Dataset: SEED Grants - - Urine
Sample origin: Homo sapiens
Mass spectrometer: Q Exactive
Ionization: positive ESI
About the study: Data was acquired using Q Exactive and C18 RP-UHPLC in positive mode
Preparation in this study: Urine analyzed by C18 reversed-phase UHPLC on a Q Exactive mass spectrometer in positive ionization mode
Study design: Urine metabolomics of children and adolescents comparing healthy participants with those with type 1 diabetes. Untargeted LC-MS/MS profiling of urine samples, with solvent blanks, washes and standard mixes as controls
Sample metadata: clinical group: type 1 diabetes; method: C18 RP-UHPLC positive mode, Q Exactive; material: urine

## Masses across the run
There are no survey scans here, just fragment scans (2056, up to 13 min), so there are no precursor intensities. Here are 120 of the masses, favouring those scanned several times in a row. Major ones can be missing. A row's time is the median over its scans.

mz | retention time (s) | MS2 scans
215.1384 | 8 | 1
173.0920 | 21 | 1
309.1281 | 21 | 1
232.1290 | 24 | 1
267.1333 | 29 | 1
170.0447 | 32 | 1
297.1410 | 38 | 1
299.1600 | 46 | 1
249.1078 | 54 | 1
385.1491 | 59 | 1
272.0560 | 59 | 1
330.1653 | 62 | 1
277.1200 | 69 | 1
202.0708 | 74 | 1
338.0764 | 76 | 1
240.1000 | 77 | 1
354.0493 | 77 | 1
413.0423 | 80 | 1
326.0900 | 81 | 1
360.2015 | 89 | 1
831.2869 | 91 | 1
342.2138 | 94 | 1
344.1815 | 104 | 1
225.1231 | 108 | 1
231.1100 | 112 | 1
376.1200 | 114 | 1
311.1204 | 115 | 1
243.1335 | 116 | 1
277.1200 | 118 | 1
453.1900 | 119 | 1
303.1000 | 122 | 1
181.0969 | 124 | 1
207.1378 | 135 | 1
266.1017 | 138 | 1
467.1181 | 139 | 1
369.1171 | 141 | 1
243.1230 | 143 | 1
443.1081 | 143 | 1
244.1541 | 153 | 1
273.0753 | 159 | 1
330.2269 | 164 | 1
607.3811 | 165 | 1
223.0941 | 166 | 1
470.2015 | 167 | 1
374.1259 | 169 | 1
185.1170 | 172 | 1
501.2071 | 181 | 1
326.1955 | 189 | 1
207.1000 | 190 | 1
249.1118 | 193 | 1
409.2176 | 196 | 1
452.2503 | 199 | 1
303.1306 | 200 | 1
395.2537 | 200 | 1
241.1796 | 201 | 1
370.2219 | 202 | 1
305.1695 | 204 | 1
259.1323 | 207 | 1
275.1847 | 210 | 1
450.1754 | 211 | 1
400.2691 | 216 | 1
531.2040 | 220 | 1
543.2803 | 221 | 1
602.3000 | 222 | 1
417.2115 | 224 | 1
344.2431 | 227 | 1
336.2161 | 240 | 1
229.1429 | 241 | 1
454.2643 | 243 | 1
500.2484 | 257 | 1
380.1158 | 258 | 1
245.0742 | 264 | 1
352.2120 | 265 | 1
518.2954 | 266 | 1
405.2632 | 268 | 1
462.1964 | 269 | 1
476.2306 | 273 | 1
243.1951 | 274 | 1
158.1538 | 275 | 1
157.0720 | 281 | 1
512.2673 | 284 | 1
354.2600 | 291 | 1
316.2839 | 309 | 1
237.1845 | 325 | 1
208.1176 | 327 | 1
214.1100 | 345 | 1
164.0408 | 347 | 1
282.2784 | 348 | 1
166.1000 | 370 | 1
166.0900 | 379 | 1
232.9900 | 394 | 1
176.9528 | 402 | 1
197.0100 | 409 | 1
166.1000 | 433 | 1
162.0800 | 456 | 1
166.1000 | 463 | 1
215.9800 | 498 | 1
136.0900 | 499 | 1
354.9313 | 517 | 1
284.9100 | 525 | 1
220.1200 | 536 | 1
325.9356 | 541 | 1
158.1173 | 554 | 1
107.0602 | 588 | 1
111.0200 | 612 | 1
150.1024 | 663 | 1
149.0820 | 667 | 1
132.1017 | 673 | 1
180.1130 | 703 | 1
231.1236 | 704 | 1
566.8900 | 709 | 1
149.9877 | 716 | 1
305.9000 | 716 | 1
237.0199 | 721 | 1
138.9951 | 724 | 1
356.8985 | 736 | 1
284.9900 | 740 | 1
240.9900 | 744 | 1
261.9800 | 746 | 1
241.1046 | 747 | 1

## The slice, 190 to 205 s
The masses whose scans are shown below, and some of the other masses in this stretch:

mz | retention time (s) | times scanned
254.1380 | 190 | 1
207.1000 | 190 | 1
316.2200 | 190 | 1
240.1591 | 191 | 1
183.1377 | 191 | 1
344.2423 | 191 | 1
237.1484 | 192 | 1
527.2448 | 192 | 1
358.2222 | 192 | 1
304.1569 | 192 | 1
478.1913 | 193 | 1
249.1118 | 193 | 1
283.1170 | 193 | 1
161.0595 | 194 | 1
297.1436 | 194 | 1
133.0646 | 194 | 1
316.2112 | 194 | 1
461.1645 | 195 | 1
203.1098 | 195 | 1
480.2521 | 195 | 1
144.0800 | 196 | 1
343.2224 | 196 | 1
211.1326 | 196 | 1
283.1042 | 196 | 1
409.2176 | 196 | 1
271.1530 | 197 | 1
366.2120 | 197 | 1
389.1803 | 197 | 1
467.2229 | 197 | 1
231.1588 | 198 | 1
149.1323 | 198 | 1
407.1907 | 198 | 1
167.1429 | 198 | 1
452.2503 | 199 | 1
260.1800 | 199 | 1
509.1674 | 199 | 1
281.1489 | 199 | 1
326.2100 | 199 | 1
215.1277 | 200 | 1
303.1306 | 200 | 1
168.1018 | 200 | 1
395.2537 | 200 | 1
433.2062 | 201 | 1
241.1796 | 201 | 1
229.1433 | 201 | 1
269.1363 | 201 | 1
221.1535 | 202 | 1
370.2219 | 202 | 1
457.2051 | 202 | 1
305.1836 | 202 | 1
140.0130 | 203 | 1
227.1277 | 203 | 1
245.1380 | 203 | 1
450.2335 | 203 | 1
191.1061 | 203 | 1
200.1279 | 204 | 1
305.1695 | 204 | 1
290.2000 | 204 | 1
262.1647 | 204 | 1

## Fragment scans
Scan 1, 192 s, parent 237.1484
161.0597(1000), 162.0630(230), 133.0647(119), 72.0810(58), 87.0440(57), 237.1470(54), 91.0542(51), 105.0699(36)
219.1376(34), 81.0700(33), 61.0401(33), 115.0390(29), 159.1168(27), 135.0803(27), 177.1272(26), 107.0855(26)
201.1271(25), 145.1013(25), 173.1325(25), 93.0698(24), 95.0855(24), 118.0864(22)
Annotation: Composition C14H21O3+; not identified further. Some main peaks are unassigned, so the spectrum may be mixed.

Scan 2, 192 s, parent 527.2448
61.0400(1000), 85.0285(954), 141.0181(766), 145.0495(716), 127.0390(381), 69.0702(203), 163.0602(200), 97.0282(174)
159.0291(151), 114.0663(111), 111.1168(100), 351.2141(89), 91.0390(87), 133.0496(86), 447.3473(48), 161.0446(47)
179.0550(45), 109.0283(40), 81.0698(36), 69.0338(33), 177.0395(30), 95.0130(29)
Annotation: Best ion formula, uncertain: C22H43N2O8S2+. This ion alone may not settle the call.
Fragment ions: 69.0702 C5H9+ | 85.0285 C4H5O2+ | 91.0390 C3H7O3+ | 97.0282 C5H5O2+ | 109.0283 C6H5O2+ | 111.1168 C8H15+ | 127.0390 C6H7O3+ | 133.0496 C5H9O4+ | 141.0181 C6H5O4+ | 145.0495 C6H9O4+ | 351.2141 C16H35N2O2S2+

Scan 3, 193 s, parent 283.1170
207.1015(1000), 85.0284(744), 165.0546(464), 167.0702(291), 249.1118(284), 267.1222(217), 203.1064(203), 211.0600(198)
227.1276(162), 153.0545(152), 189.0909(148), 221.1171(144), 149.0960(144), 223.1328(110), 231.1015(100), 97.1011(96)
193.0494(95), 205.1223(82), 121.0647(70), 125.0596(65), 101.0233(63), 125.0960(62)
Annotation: C14H19O6+; most likely C14H18O6 as [M+H]+. No structure assigned.
Fragment ions: 85.0284 C4H5O2+ | 97.1011 C7H13+ | 101.0233 C4H5O3+ | 121.0647 C8H9O+ | 125.0596 C7H9O2+ | 125.0960 C8H13O+ | 149.0960 C10H13O+ | 153.0545 C8H9O3+ | 165.0546 C9H9O3+ | 167.0702 C9H11O3+ | 189.0909 C12H13O2+ | 193.0494 C10H9O4+ | 203.1064 C13H15O2+ | 205.1223 C13H17O2+ | 207.1015 C12H15O3+ | 211.0600 C10H11O5+ | 221.1171 C13H17O3+ | 227.1276 C12H19O4+

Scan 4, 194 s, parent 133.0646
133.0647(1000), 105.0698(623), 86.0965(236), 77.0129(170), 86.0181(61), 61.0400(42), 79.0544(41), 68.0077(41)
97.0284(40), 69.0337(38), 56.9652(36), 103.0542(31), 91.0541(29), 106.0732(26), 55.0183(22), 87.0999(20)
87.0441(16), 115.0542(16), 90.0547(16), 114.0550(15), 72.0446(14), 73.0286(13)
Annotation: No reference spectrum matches. No formula scored well. Mass differences fit CO to 105.0698. Low-mass fragments fit 105.0698 C8H9+, 103.0542 C8H7+, 86.0965 C5H12N+, 79.0544 C6H7+, 69.0337 C4H5O+. Often a marker: 86.0965 (leucine or isoleucine immonium); isomers are possible.

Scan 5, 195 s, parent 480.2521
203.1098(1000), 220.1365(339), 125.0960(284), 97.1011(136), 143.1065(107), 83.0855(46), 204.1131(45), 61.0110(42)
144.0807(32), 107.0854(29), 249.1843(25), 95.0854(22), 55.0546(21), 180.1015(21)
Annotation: Best ion formula, uncertain: C24H38N3O5S+.
Fragment ions: 61.0110 C2H5S+ | 83.0855 C6H11+ | 97.1011 C7H13+ | 125.0960 C8H13O+ | 143.1065 C8H15O2+ | 203.1098 C10H19O2S+ | 220.1365 C10H22NO2S+

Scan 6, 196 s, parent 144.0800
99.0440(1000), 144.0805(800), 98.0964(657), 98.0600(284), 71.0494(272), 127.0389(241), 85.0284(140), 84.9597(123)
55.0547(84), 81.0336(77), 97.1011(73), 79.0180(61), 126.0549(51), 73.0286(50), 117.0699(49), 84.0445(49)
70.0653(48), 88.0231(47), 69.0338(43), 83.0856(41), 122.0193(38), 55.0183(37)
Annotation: Best ion formula, uncertain: C10H10N+. May be an in-source fragment. Some main peaks are unassigned, so the spectrum may be mixed.

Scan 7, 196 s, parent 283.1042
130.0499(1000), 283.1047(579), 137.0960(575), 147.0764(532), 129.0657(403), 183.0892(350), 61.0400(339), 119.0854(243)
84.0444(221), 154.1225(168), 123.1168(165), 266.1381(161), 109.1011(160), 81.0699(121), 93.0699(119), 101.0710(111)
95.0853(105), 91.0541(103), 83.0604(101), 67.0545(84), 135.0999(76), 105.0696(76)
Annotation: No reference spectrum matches. Candidate ion formulas, none certain: C11H15N4O5+, score 0.12. Low-mass fragments fit 147.0764 C5H11N2O3+, 137.0960 C9H13O+, 130.0499 C5H8NO3+, 129.0657 C5H9N2O2+, 119.0854 C9H11+, 109.1011 C8H13+, 105.0696 C8H9+, 101.0710 C4H9N2O+, 95.0853 C7H11+, 93.0699 C7H9+, 91.0541 C7H7+, 84.0444 C4H6NO+, 83.0604 C4H7N2+, 81.0699 C6H9+, 67.0545 C5H7+. Often a marker: 84.0444 (glutamate or glutamine fragment); isomers are possible.

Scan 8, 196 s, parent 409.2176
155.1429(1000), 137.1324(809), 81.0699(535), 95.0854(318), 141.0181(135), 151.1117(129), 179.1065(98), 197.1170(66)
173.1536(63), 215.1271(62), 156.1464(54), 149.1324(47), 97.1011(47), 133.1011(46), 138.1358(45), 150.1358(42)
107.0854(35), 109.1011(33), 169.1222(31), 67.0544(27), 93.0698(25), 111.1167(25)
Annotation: Best ion formula, uncertain: C17H33N2O9+. This ion alone may not settle the call.
Fragment ions: 81.0699 C6H9+ | 95.0854 C7H11+ | 97.1011 C7H13+ | 133.1011 C10H13+ | 137.1324 C10H17+ | 141.0181 C6H5O4+ | 149.1324 C11H17+ | 151.1117 C10H15O+ | 155.1429 C10H19O+ | 173.1536 C10H21O2+ | 179.1065 C11H15O2+ | 197.1170 C11H17O3+ | 215.1271 C11H19O4+

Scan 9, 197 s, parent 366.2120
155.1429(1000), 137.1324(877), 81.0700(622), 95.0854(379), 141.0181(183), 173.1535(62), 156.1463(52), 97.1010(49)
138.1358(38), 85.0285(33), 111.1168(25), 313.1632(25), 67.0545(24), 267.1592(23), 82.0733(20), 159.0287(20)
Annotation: C16H32NO8+; most likely C16H28O8 as [M+NH4]+. No structure assigned.
Fragment ions: 81.0700 C6H9+ | 95.0854 C7H11+ | 97.1010 C7H13+ | 137.1324 C10H17+ | 141.0181 C6H5O4+ | 155.1429 C10H19O+ | 173.1535 C10H21O2+

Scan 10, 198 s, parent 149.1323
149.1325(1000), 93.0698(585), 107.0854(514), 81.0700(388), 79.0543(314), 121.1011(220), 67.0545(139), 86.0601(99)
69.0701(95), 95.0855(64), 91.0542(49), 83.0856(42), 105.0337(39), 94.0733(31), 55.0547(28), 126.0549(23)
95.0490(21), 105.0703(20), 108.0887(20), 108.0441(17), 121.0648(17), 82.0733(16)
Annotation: Composition C11H17+; not identified further.
Fragment ions: 55.0547 C4H7+ | 67.0545 C5H7+ | 69.0701 C5H9+ | 79.0543 C6H7+ | 81.0700 C6H9+ | 83.0856 C6H11+ | 91.0542 C7H7+ | 93.0698 C7H9+ | 95.0855 C7H11+ | 107.0854 C8H11+ | 121.1011 C9H13+ | 149.1325 C11H17+ precursor

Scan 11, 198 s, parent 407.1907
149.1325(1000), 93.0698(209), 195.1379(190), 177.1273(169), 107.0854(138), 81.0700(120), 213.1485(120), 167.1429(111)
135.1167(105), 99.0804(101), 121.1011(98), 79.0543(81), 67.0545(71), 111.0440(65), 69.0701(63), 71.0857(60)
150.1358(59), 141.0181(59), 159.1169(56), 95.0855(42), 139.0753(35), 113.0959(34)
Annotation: Composition C18H31O10+; not identified further.
Fragment ions: 67.0545 C5H7+ | 69.0701 C5H9+ | 71.0857 C5H11+ | 79.0543 C6H7+ | 81.0700 C6H9+ | 93.0698 C7H9+ | 95.0855 C7H11+ | 99.0804 C6H11O+ | 107.0854 C8H11+ | 111.0440 C6H7O2+ | 121.1011 C9H13+ | 135.1167 C10H15+ | 141.0181 C6H5O4+ | 149.1325 C11H17+ | 159.1169 C12H15+ | 167.1429 C11H19O+ | 177.1273 C12H17O+ | 195.1379 C12H19O2+ | 213.1485 C12H21O3+

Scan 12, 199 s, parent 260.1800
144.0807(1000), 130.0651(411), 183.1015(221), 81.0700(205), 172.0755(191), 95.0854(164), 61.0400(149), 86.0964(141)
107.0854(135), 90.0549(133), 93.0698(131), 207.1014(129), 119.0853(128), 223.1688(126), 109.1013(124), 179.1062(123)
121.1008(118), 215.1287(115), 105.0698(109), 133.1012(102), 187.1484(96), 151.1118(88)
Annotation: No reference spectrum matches. No formula scored well. Low-mass fragments fit 109.1013 C8H13+, 95.0854 C7H11+, 86.0964 C5H12N+, 81.0700 C6H9+.

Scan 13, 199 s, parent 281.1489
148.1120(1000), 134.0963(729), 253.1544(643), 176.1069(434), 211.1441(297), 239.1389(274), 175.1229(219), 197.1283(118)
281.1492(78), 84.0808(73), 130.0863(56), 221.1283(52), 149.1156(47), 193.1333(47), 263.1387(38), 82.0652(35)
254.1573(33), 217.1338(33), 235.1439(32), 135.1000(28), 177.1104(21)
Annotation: Composition C14H21N2O4+; not identified further. Likely class: Carboxylic acids and derivatives.
Fragment ions: 84.0808 C5H10N+ | 130.0863 C6H12NO2+ | 134.0963 C9H12N+ | 148.1120 C10H14N+ | 175.1229 C11H15N2+ | 176.1069 C11H14NO+ | 193.1333 C11H17N2O+ | 197.1283 C10H17N2O2+ | 211.1441 C11H19N2O2+ | 221.1283 C12H17N2O2+ | 239.1389 C12H19N2O3+ | 253.1544 C13H21N2O3+ | 281.1492 C14H21N2O4+ precursor

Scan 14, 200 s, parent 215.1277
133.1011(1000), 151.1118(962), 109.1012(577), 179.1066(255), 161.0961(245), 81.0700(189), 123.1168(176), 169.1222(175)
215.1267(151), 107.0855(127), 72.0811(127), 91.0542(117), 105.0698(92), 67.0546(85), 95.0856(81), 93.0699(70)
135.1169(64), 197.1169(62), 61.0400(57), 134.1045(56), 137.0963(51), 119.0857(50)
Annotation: A weak lead: FA 11:2;O2, C11H18O4, [M+H]+.
Fragment ions: 67.0546 C5H7+ | 81.0700 C6H9+ | 91.0542 C7H7+ | 93.0699 C7H9+ | 95.0856 C7H11+ | 105.0698 C8H9+ | 107.0855 C8H11+ | 109.1012 C8H13+ | 119.0857 C9H11+ | 123.1168 C9H15+ | 133.1011 C10H13+ | 135.1169 C10H15+ | 137.0963 C9H13O+ | 151.1118 C10H15O+ | 161.0961 C11H13O+ | 169.1222 C10H17O2+ | 179.1066 C11H15O2+ | 197.1169 C11H17O3+ | 215.1267 C11H19O4+ precursor

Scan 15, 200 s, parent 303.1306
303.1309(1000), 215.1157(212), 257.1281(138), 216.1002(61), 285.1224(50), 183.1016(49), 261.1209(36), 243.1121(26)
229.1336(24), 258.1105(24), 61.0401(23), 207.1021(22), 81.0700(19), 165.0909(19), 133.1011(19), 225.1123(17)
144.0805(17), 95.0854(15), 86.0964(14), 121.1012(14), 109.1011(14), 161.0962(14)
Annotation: Composition C14H20N2NaO4+; not identified further. Likely class: Carboxylic acids and derivatives. This ion alone may not settle the call.
Fragment ions: 81.0700 C6H9+ | 86.0964 C5H12N+ | 95.0854 C7H11+ | 109.1011 C8H13+ | 121.1012 C9H13+ | 133.1011 C10H13+ | 144.0805 C10H10N+ | 161.0962 C11H13O+ | 165.0909 C10H13O2+ | 183.1016 C10H15O3+ | 207.1021 C12H15O3+ | 215.1157 C11H16N2NaO+ | 216.1002 C11H15NNaO2+ | 225.1123 C12H17O4+ | 229.1336 C14H17N2O+ | 243.1121 C14H15N2O2+ | 258.1105 C13H17NNaO3+ | 261.1209 C12H18N2NaO3+ | 303.1309 C14H20N2NaO4+ precursor

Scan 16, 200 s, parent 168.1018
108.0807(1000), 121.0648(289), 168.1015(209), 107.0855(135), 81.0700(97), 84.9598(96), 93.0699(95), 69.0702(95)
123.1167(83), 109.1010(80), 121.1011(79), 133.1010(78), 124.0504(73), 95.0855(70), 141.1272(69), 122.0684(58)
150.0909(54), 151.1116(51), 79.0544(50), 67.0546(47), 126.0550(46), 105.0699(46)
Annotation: Composition C9H14NO2+; not identified further.
Fragment ions: 67.0546 C5H7+ | 69.0702 C5H9+ | 79.0544 C6H7+ | 81.0700 C6H9+ | 93.0699 C7H9+ | 95.0855 C7H11+ | 105.0699 C8H9+ | 107.0855 C8H11+ | 108.0807 C7H10N+ | 109.1010 C8H13+ | 121.0648 C8H9O+ | 126.0550 C6H8NO2+ | 150.0909 C9H12NO+ | 168.1015 C9H14NO2+ precursor

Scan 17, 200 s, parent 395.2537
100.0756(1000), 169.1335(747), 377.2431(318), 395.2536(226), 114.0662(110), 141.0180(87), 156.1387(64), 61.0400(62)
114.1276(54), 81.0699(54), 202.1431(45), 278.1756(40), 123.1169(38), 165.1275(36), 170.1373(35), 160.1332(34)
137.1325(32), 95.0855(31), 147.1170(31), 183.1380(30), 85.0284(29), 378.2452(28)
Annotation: Best ion formula, uncertain: C21H35N2O5+.
Fragment ions: 81.0699 C6H9+ | 100.0756 C5H10NO+ | 114.1276 C7H16N+ | 141.0180 C6H5O4+ | 156.1387 C9H18NO+ | 169.1335 C9H17N2O+ | 202.1431 C10H20NO3+ | 278.1756 C16H24NO3+ | 377.2431 C21H33N2O4+ | 395.2536 C21H35N2O5+ precursor

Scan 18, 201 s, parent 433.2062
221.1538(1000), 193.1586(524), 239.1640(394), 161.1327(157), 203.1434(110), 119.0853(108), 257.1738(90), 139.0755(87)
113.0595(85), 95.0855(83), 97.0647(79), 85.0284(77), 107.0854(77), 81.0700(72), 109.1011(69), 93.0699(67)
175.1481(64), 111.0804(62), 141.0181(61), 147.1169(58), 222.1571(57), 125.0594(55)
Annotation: C20H33O10+; most likely C20H32O10 as [M+H]+. No structure assigned.
Fragment ions: 81.0700 C6H9+ | 85.0284 C4H5O2+ | 93.0699 C7H9+ | 95.0855 C7H11+ | 97.0647 C6H9O+ | 107.0854 C8H11+ | 109.1011 C8H13+ | 111.0804 C7H11O+ | 113.0595 C6H9O2+ | 119.0853 C9H11+ | 125.0594 C7H9O2+ | 139.0755 C8H11O2+ | 141.0181 C6H5O4+ | 147.1169 C11H15+ | 161.1327 C12H17+ | 175.1481 C13H19+ | 193.1586 C13H21O+ | 203.1434 C14H19O+ | 221.1538 C14H21O2+ | 239.1640 C14H23O3+ | 257.1738 C14H25O4+

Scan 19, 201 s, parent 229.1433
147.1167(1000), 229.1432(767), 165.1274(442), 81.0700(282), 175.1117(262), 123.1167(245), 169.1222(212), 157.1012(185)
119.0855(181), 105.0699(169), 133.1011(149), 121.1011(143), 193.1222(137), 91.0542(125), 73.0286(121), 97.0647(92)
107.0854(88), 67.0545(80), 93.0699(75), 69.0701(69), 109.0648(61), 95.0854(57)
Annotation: C12H20O4, [M+H]+: FA 12:2;O2 or an isomer (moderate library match). Compound class: fatty acid.
Fragment ions: 67.0545 C5H7+ | 69.0701 C5H9+ | 81.0700 C6H9+ | 91.0542 C7H7+ | 93.0699 C7H9+ | 95.0854 C7H11+ | 97.0647 C6H9O+ | 105.0699 C8H9+ | 107.0854 C8H11+ | 109.0648 C7H9O+ | 119.0855 C9H11+ | 121.1011 C9H13+ | 123.1167 C9H15+ | 133.1011 C10H13+ | 147.1167 C11H15+ | 157.1012 C12H13+ | 165.1274 C11H17O+ | 175.1117 C12H15O+ | 193.1222 C12H17O2+ | 229.1432 C12H21O4+ precursor

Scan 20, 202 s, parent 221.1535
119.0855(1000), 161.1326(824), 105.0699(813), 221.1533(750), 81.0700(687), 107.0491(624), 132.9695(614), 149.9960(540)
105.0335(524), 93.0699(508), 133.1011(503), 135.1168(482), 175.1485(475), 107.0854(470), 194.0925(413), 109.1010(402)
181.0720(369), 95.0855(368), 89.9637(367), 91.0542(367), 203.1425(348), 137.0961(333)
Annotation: Composition C14H21O2+; not identified further.
Fragment ions: 81.0700 C6H9+ | 91.0542 C7H7+ | 93.0699 C7H9+ | 95.0855 C7H11+ | 105.0335 C7H5O+ | 105.0699 C8H9+ | 107.0491 C7H7O+ | 107.0854 C8H11+ | 109.1010 C8H13+ | 119.0855 C9H11+ | 133.1011 C10H13+ | 135.1168 C10H15+ | 137.0961 C9H13O+ | 161.1326 C12H17+ | 175.1485 C13H19+ | 203.1425 C14H19O+ | 221.1533 C14H21O2+ precursor

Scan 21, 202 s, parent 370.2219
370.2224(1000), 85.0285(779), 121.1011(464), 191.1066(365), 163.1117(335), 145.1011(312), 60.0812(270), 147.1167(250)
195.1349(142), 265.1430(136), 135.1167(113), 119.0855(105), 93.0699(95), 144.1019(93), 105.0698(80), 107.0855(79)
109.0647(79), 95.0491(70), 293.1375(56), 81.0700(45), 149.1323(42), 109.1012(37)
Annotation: Fragments are those of a acylcarnitine. Mass fits CAR 12:3;O2, C19H31NO6, as [M+H]+. The places of the oxygens and of any double bond are not determined.
Fragment ions: 60.0812 C3H10N+ | 81.0700 C6H9+ | 85.0285 C4H5O2+ | 93.0699 C7H9+ | 95.0491 C6H7O+ | 105.0698 C8H9+ | 107.0855 C8H11+ | 109.0647 C7H9O+ | 109.1012 C8H13+ | 119.0855 C9H11+ | 121.1011 C9H13+ | 135.1167 C10H15+ | 144.1019 C7H14NO2+ | 145.1011 C11H13+ | 147.1167 C11H15+ | 149.1323 C11H17+ | 163.1117 C11H15O+ | 191.1066 C12H15O2+ | 265.1430 C15H21O4+ | 293.1375 C16H21O5+ | 370.2224 C19H32NO6+ precursor

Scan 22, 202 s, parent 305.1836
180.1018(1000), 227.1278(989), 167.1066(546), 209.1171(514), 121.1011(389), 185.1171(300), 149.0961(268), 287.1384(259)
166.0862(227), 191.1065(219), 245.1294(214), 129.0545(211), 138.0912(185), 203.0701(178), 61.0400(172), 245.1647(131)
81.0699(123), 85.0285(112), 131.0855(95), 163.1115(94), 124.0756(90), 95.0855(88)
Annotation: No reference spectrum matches. No formula scored well. Low-mass fragments fit 163.1115 C11H15O+, 149.0961 C10H13O+, 138.0912 C8H12NO+, 129.0545 C6H9O3+, 124.0756 C7H10NO+, 121.1011 C9H13+, 95.0855 C7H11+, 85.0285 C4H5O2+, 81.0699 C6H9+.

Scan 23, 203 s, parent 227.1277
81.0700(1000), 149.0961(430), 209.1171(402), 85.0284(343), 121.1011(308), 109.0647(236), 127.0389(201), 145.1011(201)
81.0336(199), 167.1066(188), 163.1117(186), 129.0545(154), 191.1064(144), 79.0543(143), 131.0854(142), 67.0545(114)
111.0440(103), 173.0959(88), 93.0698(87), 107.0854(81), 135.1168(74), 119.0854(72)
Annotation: Composition C12H19O4+; not identified further.
Fragment ions: 67.0545 C5H7+ | 79.0543 C6H7+ | 81.0336 C5H5O+ | 81.0700 C6H9+ | 85.0284 C4H5O2+ | 93.0698 C7H9+ | 107.0854 C8H11+ | 109.0647 C7H9O+ | 111.0440 C6H7O2+ | 119.0854 C9H11+ | 121.1011 C9H13+ | 127.0389 C6H7O3+ | 129.0545 C6H9O3+ | 131.0854 C10H11+ | 135.1168 C10H15+ | 145.1011 C11H13+ | 149.0961 C10H13O+ | 163.1117 C11H15O+ | 167.1066 C10H15O2+ | 173.0959 C12H13O+ | 191.1064 C12H15O2+ | 209.1171 C12H17O3+

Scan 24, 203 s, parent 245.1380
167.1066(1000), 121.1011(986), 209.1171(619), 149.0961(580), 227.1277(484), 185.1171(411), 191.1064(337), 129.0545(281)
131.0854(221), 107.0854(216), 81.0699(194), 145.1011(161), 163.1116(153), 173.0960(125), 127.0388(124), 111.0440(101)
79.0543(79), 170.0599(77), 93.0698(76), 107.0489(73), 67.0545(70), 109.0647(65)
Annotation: Composition C12H21O5+; not identified further.
Fragment ions: 67.0545 C5H7+ | 79.0543 C6H7+ | 81.0699 C6H9+ | 93.0698 C7H9+ | 107.0489 C7H7O+ | 107.0854 C8H11+ | 109.0647 C7H9O+ | 111.0440 C6H7O2+ | 121.1011 C9H13+ | 127.0388 C6H7O3+ | 129.0545 C6H9O3+ | 131.0854 C10H11+ | 145.1011 C11H13+ | 149.0961 C10H13O+ | 163.1116 C11H15O+ | 167.1066 C10H15O2+ | 173.0960 C12H13O+ | 185.1171 C10H17O3+ | 191.1064 C12H15O2+ | 209.1171 C12H17O3+ | 227.1277 C12H19O4+

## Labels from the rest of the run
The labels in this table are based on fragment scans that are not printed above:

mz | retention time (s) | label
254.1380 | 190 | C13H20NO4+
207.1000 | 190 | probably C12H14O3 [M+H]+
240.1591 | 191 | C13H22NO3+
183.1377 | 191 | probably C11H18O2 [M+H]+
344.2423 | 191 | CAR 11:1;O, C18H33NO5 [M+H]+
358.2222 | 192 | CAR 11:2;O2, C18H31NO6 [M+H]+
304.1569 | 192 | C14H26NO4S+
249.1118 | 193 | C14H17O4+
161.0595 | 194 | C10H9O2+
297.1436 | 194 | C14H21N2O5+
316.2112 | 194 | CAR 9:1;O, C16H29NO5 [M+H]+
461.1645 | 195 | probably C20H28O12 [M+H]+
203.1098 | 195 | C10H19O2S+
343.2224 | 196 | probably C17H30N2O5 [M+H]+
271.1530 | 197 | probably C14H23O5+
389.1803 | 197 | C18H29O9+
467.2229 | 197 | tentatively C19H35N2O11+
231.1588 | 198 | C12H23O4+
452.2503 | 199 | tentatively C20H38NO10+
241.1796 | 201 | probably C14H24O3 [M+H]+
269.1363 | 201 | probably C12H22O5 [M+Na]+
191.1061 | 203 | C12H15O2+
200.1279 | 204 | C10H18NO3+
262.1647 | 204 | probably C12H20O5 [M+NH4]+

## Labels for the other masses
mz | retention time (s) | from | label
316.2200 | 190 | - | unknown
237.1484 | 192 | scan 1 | probably C14H21O3+ (the spectrum may be mixed)
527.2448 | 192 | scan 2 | tentatively C22H43N2O8S2+
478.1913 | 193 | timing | probably [M+NH4]+ of the molecule that gives 461.1645 (C20H28O12)
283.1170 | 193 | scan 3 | probably C14H18O6 [M+H]+
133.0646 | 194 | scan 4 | unknown
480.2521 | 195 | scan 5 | tentatively C24H38N3O5S+
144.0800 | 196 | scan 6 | tentatively C10H10N+ (the spectrum may be mixed)
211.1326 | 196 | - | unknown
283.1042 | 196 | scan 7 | unknown
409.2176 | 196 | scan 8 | tentatively C17H33N2O9+
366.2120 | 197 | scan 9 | probably C16H28O8 [M+NH4]+
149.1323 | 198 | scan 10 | C11H17+
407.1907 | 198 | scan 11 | C18H31O10+
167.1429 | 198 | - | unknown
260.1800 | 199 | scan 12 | unknown
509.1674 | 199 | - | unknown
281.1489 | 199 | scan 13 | C14H21N2O4+
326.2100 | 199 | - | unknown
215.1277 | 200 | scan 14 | tentatively FA 11:2;O2, C11H18O4 [M+H]+
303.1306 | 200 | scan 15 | probably C14H20N2NaO4+
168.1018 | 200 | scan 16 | C9H14NO2+
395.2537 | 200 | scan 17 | tentatively C21H35N2O5+
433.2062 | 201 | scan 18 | probably C20H32O10 [M+H]+
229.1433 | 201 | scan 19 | tentatively FA 12:2;O2 or an isomer, C12H20O4 [M+H]+
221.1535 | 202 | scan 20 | C14H21O2+
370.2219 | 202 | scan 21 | CAR 12:3;O2, C19H31NO6 [M+H]+
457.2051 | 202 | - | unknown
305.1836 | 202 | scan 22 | unknown
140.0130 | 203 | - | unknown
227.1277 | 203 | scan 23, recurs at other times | C12H19O4+ (perhaps background, or a peak's tail)
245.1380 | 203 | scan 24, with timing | probably [M+H]+ of the molecule that gives 262.1647 (C12H20O5)
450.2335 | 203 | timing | probably [M+NH4]+ of the molecule that gives 433.2062 (C20H32O10)
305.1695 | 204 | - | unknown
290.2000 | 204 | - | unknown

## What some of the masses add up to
- At 195 s, 2 masses probably come from one molecule, C20H28O12: 461.1645 [M+H]+ and 478.1913 [M+NH4]+.
- At 201 s, 2 masses probably come from one molecule, C20H32O10: 433.2062 [M+H]+ and 450.2335 [M+NH4]+.
- At 204 s, 2 masses probably come from one molecule, C12H20O5: 262.1647 [M+NH4]+ and 245.1380 [M+H]+.